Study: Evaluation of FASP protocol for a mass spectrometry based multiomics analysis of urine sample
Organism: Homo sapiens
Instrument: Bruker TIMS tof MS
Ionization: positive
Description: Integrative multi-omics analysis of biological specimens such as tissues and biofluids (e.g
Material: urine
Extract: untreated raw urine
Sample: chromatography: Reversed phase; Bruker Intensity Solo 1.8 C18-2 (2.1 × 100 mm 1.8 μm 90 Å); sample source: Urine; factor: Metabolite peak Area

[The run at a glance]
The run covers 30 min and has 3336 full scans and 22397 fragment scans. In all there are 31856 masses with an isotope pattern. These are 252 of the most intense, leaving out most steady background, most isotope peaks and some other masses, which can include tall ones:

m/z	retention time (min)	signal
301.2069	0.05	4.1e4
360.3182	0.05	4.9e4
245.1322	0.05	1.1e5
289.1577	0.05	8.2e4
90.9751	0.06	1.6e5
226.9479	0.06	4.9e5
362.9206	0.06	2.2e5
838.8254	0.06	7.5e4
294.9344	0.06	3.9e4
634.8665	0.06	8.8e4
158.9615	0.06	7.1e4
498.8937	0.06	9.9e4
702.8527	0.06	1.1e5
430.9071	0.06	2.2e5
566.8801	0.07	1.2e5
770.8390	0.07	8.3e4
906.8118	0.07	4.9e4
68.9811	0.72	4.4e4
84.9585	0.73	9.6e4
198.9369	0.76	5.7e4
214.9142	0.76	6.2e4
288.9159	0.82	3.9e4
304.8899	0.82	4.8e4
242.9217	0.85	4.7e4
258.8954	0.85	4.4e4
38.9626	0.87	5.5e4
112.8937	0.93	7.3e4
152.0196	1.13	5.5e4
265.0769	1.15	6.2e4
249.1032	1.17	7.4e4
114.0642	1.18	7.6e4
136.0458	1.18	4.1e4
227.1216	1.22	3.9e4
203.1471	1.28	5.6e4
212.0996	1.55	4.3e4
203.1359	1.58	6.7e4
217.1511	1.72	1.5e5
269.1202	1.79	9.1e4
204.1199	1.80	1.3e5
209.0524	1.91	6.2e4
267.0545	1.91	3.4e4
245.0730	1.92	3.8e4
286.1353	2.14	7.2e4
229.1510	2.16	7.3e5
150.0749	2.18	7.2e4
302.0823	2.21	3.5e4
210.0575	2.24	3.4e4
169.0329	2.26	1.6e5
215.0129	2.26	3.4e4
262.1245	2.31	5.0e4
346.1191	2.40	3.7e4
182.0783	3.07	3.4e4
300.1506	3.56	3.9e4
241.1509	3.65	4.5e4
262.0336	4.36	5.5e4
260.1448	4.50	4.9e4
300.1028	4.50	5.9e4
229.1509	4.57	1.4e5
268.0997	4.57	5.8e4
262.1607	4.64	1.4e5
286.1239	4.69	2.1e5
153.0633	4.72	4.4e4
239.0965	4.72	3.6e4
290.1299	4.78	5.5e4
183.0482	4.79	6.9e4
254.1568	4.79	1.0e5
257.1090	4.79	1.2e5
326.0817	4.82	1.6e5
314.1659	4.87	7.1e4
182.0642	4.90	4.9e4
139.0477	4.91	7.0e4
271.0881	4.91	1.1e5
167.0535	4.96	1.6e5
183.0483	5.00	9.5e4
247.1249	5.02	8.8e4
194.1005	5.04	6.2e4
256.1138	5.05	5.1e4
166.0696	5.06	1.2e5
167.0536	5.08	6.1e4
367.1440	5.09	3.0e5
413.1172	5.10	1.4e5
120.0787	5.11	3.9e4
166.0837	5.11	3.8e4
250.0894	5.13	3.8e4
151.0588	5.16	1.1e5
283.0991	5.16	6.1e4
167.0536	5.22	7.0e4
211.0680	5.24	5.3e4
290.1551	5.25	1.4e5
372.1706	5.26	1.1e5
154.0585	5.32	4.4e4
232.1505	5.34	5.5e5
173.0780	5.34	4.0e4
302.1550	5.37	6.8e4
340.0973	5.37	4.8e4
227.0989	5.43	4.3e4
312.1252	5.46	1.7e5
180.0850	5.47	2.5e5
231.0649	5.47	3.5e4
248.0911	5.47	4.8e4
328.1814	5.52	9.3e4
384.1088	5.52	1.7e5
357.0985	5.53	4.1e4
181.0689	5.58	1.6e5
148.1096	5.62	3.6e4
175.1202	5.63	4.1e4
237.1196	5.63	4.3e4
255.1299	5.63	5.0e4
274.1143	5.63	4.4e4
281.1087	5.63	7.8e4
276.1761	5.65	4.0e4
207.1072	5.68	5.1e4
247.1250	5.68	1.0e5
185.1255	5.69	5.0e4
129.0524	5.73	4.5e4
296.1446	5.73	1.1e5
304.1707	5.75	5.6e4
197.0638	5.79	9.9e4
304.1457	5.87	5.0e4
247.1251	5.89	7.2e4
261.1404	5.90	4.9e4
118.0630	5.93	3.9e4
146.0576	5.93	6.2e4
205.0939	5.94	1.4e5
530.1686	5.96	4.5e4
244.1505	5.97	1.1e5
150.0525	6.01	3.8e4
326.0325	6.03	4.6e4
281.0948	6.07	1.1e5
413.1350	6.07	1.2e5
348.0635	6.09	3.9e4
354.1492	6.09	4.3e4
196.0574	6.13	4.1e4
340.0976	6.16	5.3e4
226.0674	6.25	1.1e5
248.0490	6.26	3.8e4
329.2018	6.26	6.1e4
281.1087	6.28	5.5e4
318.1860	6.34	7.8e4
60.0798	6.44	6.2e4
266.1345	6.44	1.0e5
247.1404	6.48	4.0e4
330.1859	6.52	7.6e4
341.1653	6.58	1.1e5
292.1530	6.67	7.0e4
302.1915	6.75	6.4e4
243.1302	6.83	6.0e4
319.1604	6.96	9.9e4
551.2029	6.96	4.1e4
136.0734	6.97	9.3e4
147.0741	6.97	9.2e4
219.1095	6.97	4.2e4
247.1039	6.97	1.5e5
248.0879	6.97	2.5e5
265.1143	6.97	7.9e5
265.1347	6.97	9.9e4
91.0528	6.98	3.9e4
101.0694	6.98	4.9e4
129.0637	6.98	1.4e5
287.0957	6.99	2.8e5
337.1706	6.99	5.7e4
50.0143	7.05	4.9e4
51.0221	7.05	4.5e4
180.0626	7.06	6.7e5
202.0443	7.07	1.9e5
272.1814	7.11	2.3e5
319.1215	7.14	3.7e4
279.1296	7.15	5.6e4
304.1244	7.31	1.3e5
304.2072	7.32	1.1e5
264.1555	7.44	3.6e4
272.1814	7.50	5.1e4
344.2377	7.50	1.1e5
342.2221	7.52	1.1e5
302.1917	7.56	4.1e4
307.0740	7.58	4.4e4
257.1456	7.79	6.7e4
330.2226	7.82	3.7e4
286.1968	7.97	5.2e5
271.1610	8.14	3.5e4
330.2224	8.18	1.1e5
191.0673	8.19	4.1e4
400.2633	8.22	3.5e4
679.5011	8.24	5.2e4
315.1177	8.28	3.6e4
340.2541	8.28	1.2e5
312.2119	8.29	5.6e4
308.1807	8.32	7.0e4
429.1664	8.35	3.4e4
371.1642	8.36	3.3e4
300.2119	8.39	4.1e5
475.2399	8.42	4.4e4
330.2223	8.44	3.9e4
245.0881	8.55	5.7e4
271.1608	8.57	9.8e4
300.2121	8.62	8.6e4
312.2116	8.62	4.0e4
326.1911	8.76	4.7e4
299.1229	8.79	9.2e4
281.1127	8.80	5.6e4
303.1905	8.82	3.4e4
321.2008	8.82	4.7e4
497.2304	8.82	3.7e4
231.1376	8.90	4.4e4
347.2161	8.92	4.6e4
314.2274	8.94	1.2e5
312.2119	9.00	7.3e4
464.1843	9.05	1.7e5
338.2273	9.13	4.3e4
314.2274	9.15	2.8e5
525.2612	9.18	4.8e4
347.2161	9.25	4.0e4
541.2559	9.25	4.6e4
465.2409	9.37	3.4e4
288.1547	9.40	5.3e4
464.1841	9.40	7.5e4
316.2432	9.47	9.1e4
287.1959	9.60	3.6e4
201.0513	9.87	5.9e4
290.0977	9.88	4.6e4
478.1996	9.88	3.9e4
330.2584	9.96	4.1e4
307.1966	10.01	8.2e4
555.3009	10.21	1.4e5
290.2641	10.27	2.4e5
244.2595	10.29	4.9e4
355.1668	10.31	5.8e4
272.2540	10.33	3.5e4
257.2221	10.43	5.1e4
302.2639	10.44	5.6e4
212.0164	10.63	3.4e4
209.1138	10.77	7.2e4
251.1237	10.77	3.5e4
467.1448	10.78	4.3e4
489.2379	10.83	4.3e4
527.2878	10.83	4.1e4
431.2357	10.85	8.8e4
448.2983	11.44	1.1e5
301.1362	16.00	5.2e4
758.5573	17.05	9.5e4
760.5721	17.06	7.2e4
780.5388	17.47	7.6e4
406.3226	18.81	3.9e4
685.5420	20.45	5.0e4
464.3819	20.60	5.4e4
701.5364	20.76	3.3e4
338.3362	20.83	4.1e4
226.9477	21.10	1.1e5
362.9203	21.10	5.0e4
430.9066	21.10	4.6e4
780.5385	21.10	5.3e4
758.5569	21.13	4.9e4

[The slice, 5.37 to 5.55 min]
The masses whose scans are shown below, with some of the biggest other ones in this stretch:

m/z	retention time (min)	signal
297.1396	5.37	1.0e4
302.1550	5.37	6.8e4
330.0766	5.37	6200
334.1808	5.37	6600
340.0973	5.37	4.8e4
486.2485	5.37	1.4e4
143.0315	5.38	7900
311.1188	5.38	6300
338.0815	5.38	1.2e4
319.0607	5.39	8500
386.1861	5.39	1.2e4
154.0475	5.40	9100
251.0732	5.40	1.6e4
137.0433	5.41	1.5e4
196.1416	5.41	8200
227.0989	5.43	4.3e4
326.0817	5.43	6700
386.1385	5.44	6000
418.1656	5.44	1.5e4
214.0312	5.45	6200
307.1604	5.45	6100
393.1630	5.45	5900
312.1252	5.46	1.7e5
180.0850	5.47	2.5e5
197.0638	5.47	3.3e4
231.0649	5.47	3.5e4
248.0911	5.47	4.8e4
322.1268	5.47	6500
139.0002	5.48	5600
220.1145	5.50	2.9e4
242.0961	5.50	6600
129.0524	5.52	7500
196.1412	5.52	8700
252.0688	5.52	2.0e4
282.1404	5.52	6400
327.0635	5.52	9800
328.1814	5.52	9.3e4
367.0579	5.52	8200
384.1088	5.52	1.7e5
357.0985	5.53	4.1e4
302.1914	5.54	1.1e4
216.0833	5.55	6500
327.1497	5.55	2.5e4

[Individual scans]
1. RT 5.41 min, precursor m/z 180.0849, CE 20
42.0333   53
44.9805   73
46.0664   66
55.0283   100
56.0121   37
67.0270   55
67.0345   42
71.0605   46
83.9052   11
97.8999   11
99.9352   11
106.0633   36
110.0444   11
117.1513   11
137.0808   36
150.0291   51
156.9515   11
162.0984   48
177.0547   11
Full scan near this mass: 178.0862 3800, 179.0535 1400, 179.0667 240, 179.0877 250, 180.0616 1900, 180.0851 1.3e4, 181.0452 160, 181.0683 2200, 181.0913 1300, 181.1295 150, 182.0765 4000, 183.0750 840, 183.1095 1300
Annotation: Neutral losses: HNCO to 137.0808. By mass alone: 71.0605 C3H7N2+, 67.0270 C3H3N2+, 55.0283 C2H3N2+, 42.0333 C2H4N+. No formula scored well. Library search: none.

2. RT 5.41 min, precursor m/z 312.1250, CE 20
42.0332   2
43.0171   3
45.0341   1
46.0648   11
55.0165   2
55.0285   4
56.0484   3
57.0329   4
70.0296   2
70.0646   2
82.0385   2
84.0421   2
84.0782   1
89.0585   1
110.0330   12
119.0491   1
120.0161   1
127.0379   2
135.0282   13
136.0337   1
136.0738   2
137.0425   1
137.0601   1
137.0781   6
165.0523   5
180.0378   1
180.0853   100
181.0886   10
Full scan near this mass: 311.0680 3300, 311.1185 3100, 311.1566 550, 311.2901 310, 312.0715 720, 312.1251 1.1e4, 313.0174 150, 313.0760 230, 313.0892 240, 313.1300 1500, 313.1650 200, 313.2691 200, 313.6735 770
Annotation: [M+H]+ of C12H17N5O5, probably N2,N2-Dimethylguanosine, CN(C)c1nc2c(ncn2C2OC(CO)C(O)C2O)c(=O)[nH]1. (p = 0.84).
Annotated peaks:
- m/z 46.0648 C2H8N+
- m/z 57.0329 C3H5O+
- m/z 110.0330 C4H4N3O+
Chance of each structure for C12H17N5O5 [M+H]+:
- N2,N2-Dimethylguanosine, CN(C)c1nc2c(ncn2C2OC(CO)C(O)C2O)c(=O)[nH]1: 84%
- something else: 16%

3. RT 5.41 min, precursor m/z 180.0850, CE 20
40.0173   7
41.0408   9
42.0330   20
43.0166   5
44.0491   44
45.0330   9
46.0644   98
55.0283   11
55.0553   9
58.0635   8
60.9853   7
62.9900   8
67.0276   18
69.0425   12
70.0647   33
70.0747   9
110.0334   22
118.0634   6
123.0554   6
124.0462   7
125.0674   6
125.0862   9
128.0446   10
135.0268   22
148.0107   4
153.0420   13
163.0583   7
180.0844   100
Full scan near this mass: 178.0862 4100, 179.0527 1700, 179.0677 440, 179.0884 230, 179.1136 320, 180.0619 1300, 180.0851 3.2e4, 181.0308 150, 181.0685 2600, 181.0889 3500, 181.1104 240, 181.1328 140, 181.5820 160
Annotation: Appears at about the same time as scan 2, whose fragments include this mass, so it may be a piece broken off in the ion source. From this scan alone: Neutral losses: C2H7N to 135.0268. Candidate ion formulas, none certain: C6H14NO5+ 0.58; C10H14NS+ 0.17. If C6H14NO5+: peaks explained: 163.0583 C6H11O5+, 135.0268 C4H7O5+, 70.0647 C4H8N+, 58.0635 C3H8N+, 55.0553 C4H7+, 46.0644 C2H8N+, 45.0330 C2H5O+, 44.0491 C2H6N+, 43.0166 C2H3O+, 42.0330 C2H4N+, 40.0173 C2H2N+. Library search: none.

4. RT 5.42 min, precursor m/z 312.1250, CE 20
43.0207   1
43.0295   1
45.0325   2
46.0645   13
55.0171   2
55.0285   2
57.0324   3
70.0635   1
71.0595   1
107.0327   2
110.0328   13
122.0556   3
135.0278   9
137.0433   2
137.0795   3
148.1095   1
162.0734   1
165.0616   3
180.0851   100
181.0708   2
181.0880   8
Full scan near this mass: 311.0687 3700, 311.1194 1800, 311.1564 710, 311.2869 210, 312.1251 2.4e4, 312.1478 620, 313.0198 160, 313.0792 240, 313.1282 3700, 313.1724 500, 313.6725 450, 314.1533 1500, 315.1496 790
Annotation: [M+H]+ of C12H17N5O5, probably N2,N2-Dimethylguanosine, CN(C)c1nc2c(ncn2C2OC(CO)C(O)C2O)c(=O)[nH]1. (p = 0.86). Likely class: Purine nucleosides.
Annotated peaks:
- m/z 46.0645 C2H8N+
- m/z 110.0328 C4H4N3O+
Chance of each structure for C12H17N5O5 [M+H]+:
- N2,N2-Dimethylguanosine, CN(C)c1nc2c(ncn2C2OC(CO)C(O)C2O)c(=O)[nH]1: 86%
- something else: 14%

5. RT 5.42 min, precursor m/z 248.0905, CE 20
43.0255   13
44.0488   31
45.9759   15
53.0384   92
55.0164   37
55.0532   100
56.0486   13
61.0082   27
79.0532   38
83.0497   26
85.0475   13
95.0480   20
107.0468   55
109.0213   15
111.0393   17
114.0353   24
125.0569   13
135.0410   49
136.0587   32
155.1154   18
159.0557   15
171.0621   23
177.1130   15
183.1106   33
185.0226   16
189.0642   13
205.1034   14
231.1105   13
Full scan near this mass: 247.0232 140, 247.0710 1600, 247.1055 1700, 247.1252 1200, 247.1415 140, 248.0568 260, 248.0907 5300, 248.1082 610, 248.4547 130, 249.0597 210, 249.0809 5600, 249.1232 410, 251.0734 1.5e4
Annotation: Tentative composition C13H14NO4+. (p = 0.53).
Annotated peaks:
- m/z 44.0488 C2H6N+
- m/z 53.0384 C4H5+
- m/z 55.0164 C3H3O+
- m/z 55.0532 C4H7+
- m/z 56.0486 C3H6N+
- m/z 79.0532 C6H7+
- m/z 83.0497 C5H7O+
- m/z 95.0480 C6H7O+
- m/z 107.0468 C7H7O+

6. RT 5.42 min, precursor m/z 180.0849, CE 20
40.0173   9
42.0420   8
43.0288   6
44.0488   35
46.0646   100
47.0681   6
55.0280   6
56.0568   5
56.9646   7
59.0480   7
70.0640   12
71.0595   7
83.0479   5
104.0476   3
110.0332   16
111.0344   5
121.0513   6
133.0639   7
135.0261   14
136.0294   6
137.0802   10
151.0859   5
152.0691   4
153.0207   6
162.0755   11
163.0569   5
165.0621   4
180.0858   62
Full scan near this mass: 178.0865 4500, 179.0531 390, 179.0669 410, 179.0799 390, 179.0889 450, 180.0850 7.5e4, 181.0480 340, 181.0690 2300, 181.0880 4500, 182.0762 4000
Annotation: Comes out with scan 2, which has this ion among its fragments, so it may be a piece broken off in the ion source. Without that clue: Tentative composition C6H14NO5+. (p = 0.68).
Annotated peaks:
- m/z 40.0173 C2H2N+
- m/z 44.0488 C2H6N+
- m/z 46.0646 C2H8N+
- m/z 59.0480 C3H7O+
- m/z 70.0640 C4H8N+
- m/z 83.0479 C5H7O+
- m/z 137.0802 C5H13O4+
- m/z 162.0755 C6H12NO4+
- m/z 180.0858 C6H14NO5+ (precursor)

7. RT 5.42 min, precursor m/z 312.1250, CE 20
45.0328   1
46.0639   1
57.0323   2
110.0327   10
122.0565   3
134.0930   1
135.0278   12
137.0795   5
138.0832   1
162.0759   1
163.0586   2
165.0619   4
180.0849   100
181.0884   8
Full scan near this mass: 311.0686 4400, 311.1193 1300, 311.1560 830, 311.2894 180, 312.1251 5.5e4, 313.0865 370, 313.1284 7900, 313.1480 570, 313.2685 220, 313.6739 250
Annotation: [M+H]+ of C12H17N5O5, probably N2,N2-Dimethylguanosine, CN(C)c1nc2c(ncn2C2OC(CO)C(O)C2O)c(=O)[nH]1. (p = 0.88). Likely class: Purine nucleosides.
Annotated peaks:
- m/z 110.0327 C4H4N3O+
- m/z 137.0795 C5H13O4+
Chance of each structure for C12H17N5O5 [M+H]+:
- N2,N2-Dimethylguanosine, CN(C)c1nc2c(ncn2C2OC(CO)C(O)C2O)c(=O)[nH]1: 88%
- something else: 12%

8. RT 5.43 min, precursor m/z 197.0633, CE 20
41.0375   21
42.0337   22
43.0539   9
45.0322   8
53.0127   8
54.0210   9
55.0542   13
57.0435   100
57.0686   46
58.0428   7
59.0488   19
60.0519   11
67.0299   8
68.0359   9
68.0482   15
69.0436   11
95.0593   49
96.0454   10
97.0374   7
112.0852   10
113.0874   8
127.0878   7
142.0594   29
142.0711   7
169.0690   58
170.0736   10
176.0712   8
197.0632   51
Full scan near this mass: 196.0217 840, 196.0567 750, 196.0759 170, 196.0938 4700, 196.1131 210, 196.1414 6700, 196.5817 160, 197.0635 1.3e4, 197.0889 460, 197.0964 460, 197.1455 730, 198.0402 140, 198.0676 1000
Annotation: Neutral losses: CO to 169.0690. By mass alone: 69.0436 C3H5N2+, 67.0299 C3H3N2+, 59.0488 C3H7O+, 57.0686 C4H9+, 57.0435 C2H5N2+, 55.0542 C4H7+, 53.0127 C2HN2+, 45.0322 C2H5O+, 43.0539 C3H7+, 42.0337 C2H4N+, 41.0375 C3H5+. No formula scored well. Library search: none.

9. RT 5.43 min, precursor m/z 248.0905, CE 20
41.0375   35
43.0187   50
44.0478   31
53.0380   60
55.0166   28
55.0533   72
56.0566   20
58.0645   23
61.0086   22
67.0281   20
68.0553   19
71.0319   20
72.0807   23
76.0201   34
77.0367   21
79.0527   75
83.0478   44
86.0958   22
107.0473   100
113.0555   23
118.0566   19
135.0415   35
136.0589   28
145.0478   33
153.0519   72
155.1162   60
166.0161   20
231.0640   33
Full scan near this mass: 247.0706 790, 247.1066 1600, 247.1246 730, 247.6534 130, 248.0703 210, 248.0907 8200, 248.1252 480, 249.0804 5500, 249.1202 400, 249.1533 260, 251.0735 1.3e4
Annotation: Neutral losses: NH3 to 231.0640. By mass alone: 86.0958 C5H12N+, 72.0807 C4H10N+, 67.0281 C3H3N2+, 58.0645 C3H8N+, 55.0533 C4H7+, 55.0166 C3H3O+, 44.0478 C2H6N+, 43.0187 C2H3O+, 41.0375 C3H5+. Often a marker: 86.0958 (leucine or isoleucine immonium); isomers are possible. Candidate ion formulas, none certain: C8H19NNaO4S+ 0.11. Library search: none.

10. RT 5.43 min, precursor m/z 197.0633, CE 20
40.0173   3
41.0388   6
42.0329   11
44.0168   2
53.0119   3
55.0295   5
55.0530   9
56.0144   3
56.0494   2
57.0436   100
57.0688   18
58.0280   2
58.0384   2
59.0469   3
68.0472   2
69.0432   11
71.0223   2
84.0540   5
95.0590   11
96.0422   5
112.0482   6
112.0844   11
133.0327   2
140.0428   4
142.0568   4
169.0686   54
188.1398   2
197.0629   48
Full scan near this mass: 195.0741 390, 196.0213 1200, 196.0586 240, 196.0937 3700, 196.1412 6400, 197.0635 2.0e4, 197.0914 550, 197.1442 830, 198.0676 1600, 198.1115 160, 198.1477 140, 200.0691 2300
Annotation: C7H9N4O3+; most likely C7H8N4O3 as [M+H]+. No structure assigned. (p = 0.97). Likely class: Imidazopyrimidines.
Annotated peaks:
- m/z 41.0388 C3H5+
- m/z 42.0329 C2H4N+
- m/z 55.0295 C2H3N2+
- m/z 55.0530 C4H7+
- m/z 57.0436 C2H5N2+
- m/z 57.0688 C4H9+
- m/z 69.0432 C3H5N2+
- m/z 84.0540 C3H6N3+
- m/z 95.0590 C5H7N2+
- m/z 112.0482 C4H6N3O+
- m/z 140.0428 C5H6N3O2+
Chance of each structure for C7H8N4O3 [M+H]+:
- 1,3-dimethyluric acid, Cn1c(=O)c2[nH]c(=O)[nH]c2n(C)c1=O: 44%
- 1,9-dimethyluric acid, Cn1c(=O)[nH]c2c([nH]c(=O)n2C)c1=O: 7%
- CN1C(=O)NC2=NC(=O)N(C)C2C1=O: 4%
- something else: 45%

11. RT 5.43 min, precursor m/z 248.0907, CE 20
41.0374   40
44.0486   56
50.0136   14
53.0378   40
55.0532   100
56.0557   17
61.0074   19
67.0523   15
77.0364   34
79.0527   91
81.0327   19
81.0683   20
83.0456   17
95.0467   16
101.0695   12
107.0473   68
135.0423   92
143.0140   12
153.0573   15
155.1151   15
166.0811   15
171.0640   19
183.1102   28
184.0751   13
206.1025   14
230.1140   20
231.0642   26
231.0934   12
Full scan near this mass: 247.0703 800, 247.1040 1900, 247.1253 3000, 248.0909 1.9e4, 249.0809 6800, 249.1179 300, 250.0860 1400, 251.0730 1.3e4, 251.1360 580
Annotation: Tentative composition C10H18NO4S+. (p = 0.61).
Annotated peaks:
- m/z 41.0374 C3H5+
- m/z 44.0486 C2H6N+
- m/z 53.0378 C4H5+
- m/z 55.0532 C4H7+
- m/z 67.0523 C5H7+
- m/z 77.0364 C6H5+
- m/z 79.0527 C6H7+
- m/z 81.0327 C5H5O+
- m/z 81.0683 C6H9+
- m/z 107.0473 C7H7O+
- m/z 135.0423 C8H7O2+
- m/z 143.0140 C6H7O2S+
- m/z 153.0573 C5H13O3S+
- m/z 171.0640 C8H11O4+

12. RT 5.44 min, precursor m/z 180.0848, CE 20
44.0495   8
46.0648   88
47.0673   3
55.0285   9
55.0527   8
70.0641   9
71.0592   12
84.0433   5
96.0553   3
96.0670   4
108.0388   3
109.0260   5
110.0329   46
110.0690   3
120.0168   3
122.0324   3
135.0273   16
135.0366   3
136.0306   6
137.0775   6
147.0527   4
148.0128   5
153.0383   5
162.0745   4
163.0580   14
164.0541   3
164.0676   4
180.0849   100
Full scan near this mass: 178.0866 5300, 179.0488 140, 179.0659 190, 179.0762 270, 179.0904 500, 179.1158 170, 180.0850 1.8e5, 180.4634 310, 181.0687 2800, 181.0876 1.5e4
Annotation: Comes out with scan 2, which has this ion among its fragments, so it may be a piece broken off in the ion source. Without that clue: C7H10N5O+; most likely C7H9N5O as [M+H]+. No structure assigned.

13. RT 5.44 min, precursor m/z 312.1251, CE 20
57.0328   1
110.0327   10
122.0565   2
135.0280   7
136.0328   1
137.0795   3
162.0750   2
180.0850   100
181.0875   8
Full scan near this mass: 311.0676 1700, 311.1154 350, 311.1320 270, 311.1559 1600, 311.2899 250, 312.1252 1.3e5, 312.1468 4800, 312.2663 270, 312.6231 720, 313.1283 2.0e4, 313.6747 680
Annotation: [M+H]+ of C12H17N5O5, probably N2,N2-Dimethylguanosine, CN(C)c1nc2c(ncn2C2OC(CO)C(O)C2O)c(=O)[nH]1. (p = 0.88). Likely class: Purine nucleosides.
Annotated peaks:
- m/z 110.0327 C4H4N3O+
Chance of each structure for C12H17N5O5 [M+H]+:
- N2,N2-Dimethylguanosine, CN(C)c1nc2c(ncn2C2OC(CO)C(O)C2O)c(=O)[nH]1: 88%
- something else: 12%

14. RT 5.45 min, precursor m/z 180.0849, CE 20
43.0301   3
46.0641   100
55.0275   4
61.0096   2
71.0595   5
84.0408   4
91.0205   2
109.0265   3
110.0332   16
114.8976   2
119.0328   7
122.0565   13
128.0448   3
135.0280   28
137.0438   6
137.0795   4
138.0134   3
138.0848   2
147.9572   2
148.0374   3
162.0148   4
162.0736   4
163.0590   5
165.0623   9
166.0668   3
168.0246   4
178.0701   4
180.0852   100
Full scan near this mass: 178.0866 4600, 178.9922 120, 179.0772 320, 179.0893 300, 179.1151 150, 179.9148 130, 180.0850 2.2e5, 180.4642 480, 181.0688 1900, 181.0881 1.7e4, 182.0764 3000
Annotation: Appears at about the same time as scan 2, which has this ion among its fragments, so it may be a piece formed before the scan. Going by this scan only: C7H10N5O+; most likely C7H9N5O as [M+H]+. No structure assigned.

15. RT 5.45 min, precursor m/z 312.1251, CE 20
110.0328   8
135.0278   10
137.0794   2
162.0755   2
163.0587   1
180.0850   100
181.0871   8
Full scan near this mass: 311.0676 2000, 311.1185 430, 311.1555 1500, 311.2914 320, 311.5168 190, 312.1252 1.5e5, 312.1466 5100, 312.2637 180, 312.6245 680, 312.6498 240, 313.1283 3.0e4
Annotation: [M+H]+ of C12H17N5O5, probably N2,N2-Dimethylguanosine, CN(C)c1nc2c(ncn2C2OC(CO)C(O)C2O)c(=O)[nH]1. (p = 0.88). Likely class: Purine nucleosides.
Annotated peaks:
- m/z 110.0328 C4H4N3O+
Chance of each structure for C12H17N5O5 [M+H]+:
- N2,N2-Dimethylguanosine, CN(C)c1nc2c(ncn2C2OC(CO)C(O)C2O)c(=O)[nH]1: 88%
- something else: 12%

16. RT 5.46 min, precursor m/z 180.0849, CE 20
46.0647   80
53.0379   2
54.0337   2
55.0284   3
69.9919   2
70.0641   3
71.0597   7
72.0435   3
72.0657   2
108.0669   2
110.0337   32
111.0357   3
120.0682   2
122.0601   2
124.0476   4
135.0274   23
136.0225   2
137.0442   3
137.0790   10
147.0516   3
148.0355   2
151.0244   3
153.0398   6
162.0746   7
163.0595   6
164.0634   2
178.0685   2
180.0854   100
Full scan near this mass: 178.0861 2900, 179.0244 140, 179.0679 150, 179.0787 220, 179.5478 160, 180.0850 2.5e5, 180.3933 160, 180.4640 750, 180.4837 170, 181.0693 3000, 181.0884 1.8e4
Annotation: Elutes with scan 2, whose fragments include this mass, so it may be a piece formed before the scan. From this scan alone: Ion formula C7H10N5O+; adduct and structure open.

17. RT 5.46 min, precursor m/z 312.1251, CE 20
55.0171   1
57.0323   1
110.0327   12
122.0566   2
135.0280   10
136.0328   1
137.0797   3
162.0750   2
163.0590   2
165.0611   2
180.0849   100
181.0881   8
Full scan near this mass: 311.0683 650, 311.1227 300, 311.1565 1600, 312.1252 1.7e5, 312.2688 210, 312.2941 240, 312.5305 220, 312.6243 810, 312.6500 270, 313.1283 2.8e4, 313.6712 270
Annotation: [M+H]+ of C12H17N5O5, probably N2,N2-Dimethylguanosine, CN(C)c1nc2c(ncn2C2OC(CO)C(O)C2O)c(=O)[nH]1. (p = 0.88). Likely class: Purine nucleosides.
Annotated peaks:
- m/z 110.0327 C4H4N3O+
- m/z 180.0849 C6H14NO5+
Chance of each structure for C12H17N5O5 [M+H]+:
- N2,N2-Dimethylguanosine, CN(C)c1nc2c(ncn2C2OC(CO)C(O)C2O)c(=O)[nH]1: 88%
- something else: 12%

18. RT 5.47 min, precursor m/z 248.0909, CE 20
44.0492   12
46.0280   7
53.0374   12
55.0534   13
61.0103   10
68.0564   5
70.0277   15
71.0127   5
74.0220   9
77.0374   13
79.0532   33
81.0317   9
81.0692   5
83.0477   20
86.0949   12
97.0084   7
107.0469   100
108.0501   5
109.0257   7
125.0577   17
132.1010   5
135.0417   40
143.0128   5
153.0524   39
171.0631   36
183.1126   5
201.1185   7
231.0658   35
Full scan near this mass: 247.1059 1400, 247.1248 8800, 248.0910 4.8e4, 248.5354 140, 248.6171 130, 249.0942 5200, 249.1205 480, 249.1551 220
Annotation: Neutral losses: NH3 to 231.0658. Candidate ion formulas, none certain: C13H14NO4+ 0.74; C8H19NNaO4S+ 0.14; C10H18NO4S+ 0.12. If C13H14NO4+: fragment formulas: 231.0658 C13H11O4+, 171.0631 C8H11O4+, 153.0524 C8H9O3+, 135.0417 C8H7O2+, 125.0577 C7H9O2+, 107.0469 C7H7O+, 83.0477 C5H7O+, 81.0692 C6H9+, 81.0317 C5H5O+, 79.0532 C6H7+, 77.0374 C6H5+, 71.0127 C3H3O2+, 55.0534 C4H7+, 53.0374 C4H5+. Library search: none.

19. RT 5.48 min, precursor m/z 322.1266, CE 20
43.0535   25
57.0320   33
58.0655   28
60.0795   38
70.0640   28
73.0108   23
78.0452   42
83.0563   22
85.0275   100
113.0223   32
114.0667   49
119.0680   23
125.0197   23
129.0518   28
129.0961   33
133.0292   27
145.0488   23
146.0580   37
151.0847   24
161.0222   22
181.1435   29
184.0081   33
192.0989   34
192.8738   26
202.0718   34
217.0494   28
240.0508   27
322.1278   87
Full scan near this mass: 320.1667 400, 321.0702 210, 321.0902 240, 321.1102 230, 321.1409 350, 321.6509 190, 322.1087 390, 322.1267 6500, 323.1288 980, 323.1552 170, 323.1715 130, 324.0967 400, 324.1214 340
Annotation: Candidate ion formulas, none certain: C16H20NO6+ 0.68. The first would be C16H19NO6 as [M+H]+. If C16H20NO6+: fragment formulas: 240.0508 C10H10NO6+, 217.0494 C12H9O4+, 202.0718 C8H12NO5+, 161.0222 C9H5O3+, 146.0580 C9H8NO+, 145.0488 C6H9O4+, 133.0292 C8H5O2+, 119.0680 C5H11O3+, 113.0223 C5H5O3+, 85.0275 C4H5O2+, 70.0640 C4H8N+, 60.0795 C3H10N+, 58.0655 C3H8N+, 57.0320 C3H5O+, 43.0535 C3H7+. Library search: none.

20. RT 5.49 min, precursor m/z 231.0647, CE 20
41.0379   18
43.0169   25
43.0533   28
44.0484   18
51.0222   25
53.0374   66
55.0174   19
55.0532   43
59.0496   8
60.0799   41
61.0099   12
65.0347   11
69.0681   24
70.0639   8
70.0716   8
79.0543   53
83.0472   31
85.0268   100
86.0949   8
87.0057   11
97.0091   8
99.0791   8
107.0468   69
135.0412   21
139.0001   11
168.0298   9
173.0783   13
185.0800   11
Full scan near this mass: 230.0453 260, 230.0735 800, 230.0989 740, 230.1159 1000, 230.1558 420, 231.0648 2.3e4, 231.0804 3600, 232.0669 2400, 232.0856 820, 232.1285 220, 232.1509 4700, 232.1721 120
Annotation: Tentative composition C10H15O4S+. This scan alone may not settle the call. (p = 0.77).
Annotated peaks:
- m/z 41.0379 C3H5+
- m/z 43.0169 C2H3O+
- m/z 43.0533 C3H7+
- m/z 51.0222 C4H3+
- m/z 53.0374 C4H5+
- m/z 55.0174 C3H3O+
- m/z 55.0532 C4H7+
- m/z 59.0496 C3H7O+
- m/z 61.0099 C2H5S+
- m/z 69.0681 C5H9+
- m/z 79.0543 C6H7+
- m/z 83.0472 C5H7O+
- m/z 85.0268 C4H5O2+
- m/z 87.0057 C3H3O3+
- m/z 97.0091 C5H5S+
- m/z 99.0791 C6H11O+
- m/z 107.0468 C7H7O+
- m/z 173.0783 C8H13O4+
- m/z 185.0800 C9H13O4+

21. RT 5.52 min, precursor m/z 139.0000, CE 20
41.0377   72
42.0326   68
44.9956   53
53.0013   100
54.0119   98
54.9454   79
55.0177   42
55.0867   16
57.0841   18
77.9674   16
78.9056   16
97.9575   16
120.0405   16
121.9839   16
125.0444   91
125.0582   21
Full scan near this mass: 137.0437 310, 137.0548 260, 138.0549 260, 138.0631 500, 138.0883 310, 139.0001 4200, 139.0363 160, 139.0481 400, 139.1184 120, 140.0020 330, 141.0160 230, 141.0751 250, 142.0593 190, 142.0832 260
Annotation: Elutes with scan 20, whose fragments include this mass, so it may be a piece broken off in the ion source. Without that clue: Neutral losses: C3H2O3 to 53.0013. No formula scored well. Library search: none.

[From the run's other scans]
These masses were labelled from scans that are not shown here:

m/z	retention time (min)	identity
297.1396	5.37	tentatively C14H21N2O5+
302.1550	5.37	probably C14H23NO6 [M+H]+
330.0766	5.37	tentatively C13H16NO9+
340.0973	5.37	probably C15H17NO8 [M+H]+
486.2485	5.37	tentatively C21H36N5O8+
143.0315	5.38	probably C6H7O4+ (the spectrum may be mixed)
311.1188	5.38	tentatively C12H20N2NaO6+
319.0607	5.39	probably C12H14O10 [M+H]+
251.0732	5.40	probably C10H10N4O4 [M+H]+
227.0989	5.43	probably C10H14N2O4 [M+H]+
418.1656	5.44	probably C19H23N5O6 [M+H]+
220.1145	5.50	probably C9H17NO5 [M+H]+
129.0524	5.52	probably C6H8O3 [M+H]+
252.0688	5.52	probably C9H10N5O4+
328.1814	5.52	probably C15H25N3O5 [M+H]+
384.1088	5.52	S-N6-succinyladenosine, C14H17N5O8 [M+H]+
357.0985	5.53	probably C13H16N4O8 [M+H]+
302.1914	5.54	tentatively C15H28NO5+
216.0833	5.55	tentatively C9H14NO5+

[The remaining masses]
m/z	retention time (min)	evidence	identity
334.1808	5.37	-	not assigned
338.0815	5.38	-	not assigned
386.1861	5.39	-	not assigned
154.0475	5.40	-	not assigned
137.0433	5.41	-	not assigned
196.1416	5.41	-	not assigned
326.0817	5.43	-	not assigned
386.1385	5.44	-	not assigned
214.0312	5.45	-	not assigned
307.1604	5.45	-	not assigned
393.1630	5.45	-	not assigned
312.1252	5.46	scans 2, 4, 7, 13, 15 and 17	likely N2,N2-Dimethylguanosine, C12H17N5O5 [M+H]+
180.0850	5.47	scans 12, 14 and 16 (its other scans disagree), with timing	C7H10N5O+, probably an in-source fragment of the molecule that gives 312.1252 (likely N2,N2-Dimethylguanosine)
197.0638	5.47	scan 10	probably C7H8N4O3 [M+H]+
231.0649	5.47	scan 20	tentatively C10H15O4S+
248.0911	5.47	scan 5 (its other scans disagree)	tentatively C13H14NO4+
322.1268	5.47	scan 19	not assigned
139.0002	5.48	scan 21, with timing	probably an in-source fragment of the molecule that gives 231.0649 (tentatively C10H15O4S+)
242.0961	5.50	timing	probably [M+Na]+ of the molecule that gives 220.1145 (C9H17NO5)
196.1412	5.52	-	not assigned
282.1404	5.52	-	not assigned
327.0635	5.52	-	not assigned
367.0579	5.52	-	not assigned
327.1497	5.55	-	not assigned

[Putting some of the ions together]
- At 5.46 min, 2 masses probably come from one molecule, likely N2,N2-Dimethylguanosine (C12H17N5O5): 312.1252 [M+H]+ and 180.0850 fragment.
- At 5.50 min, 2 masses probably come from one molecule, C9H17NO5: 220.1145 [M+H]+ and 242.0961 [M+Na]+.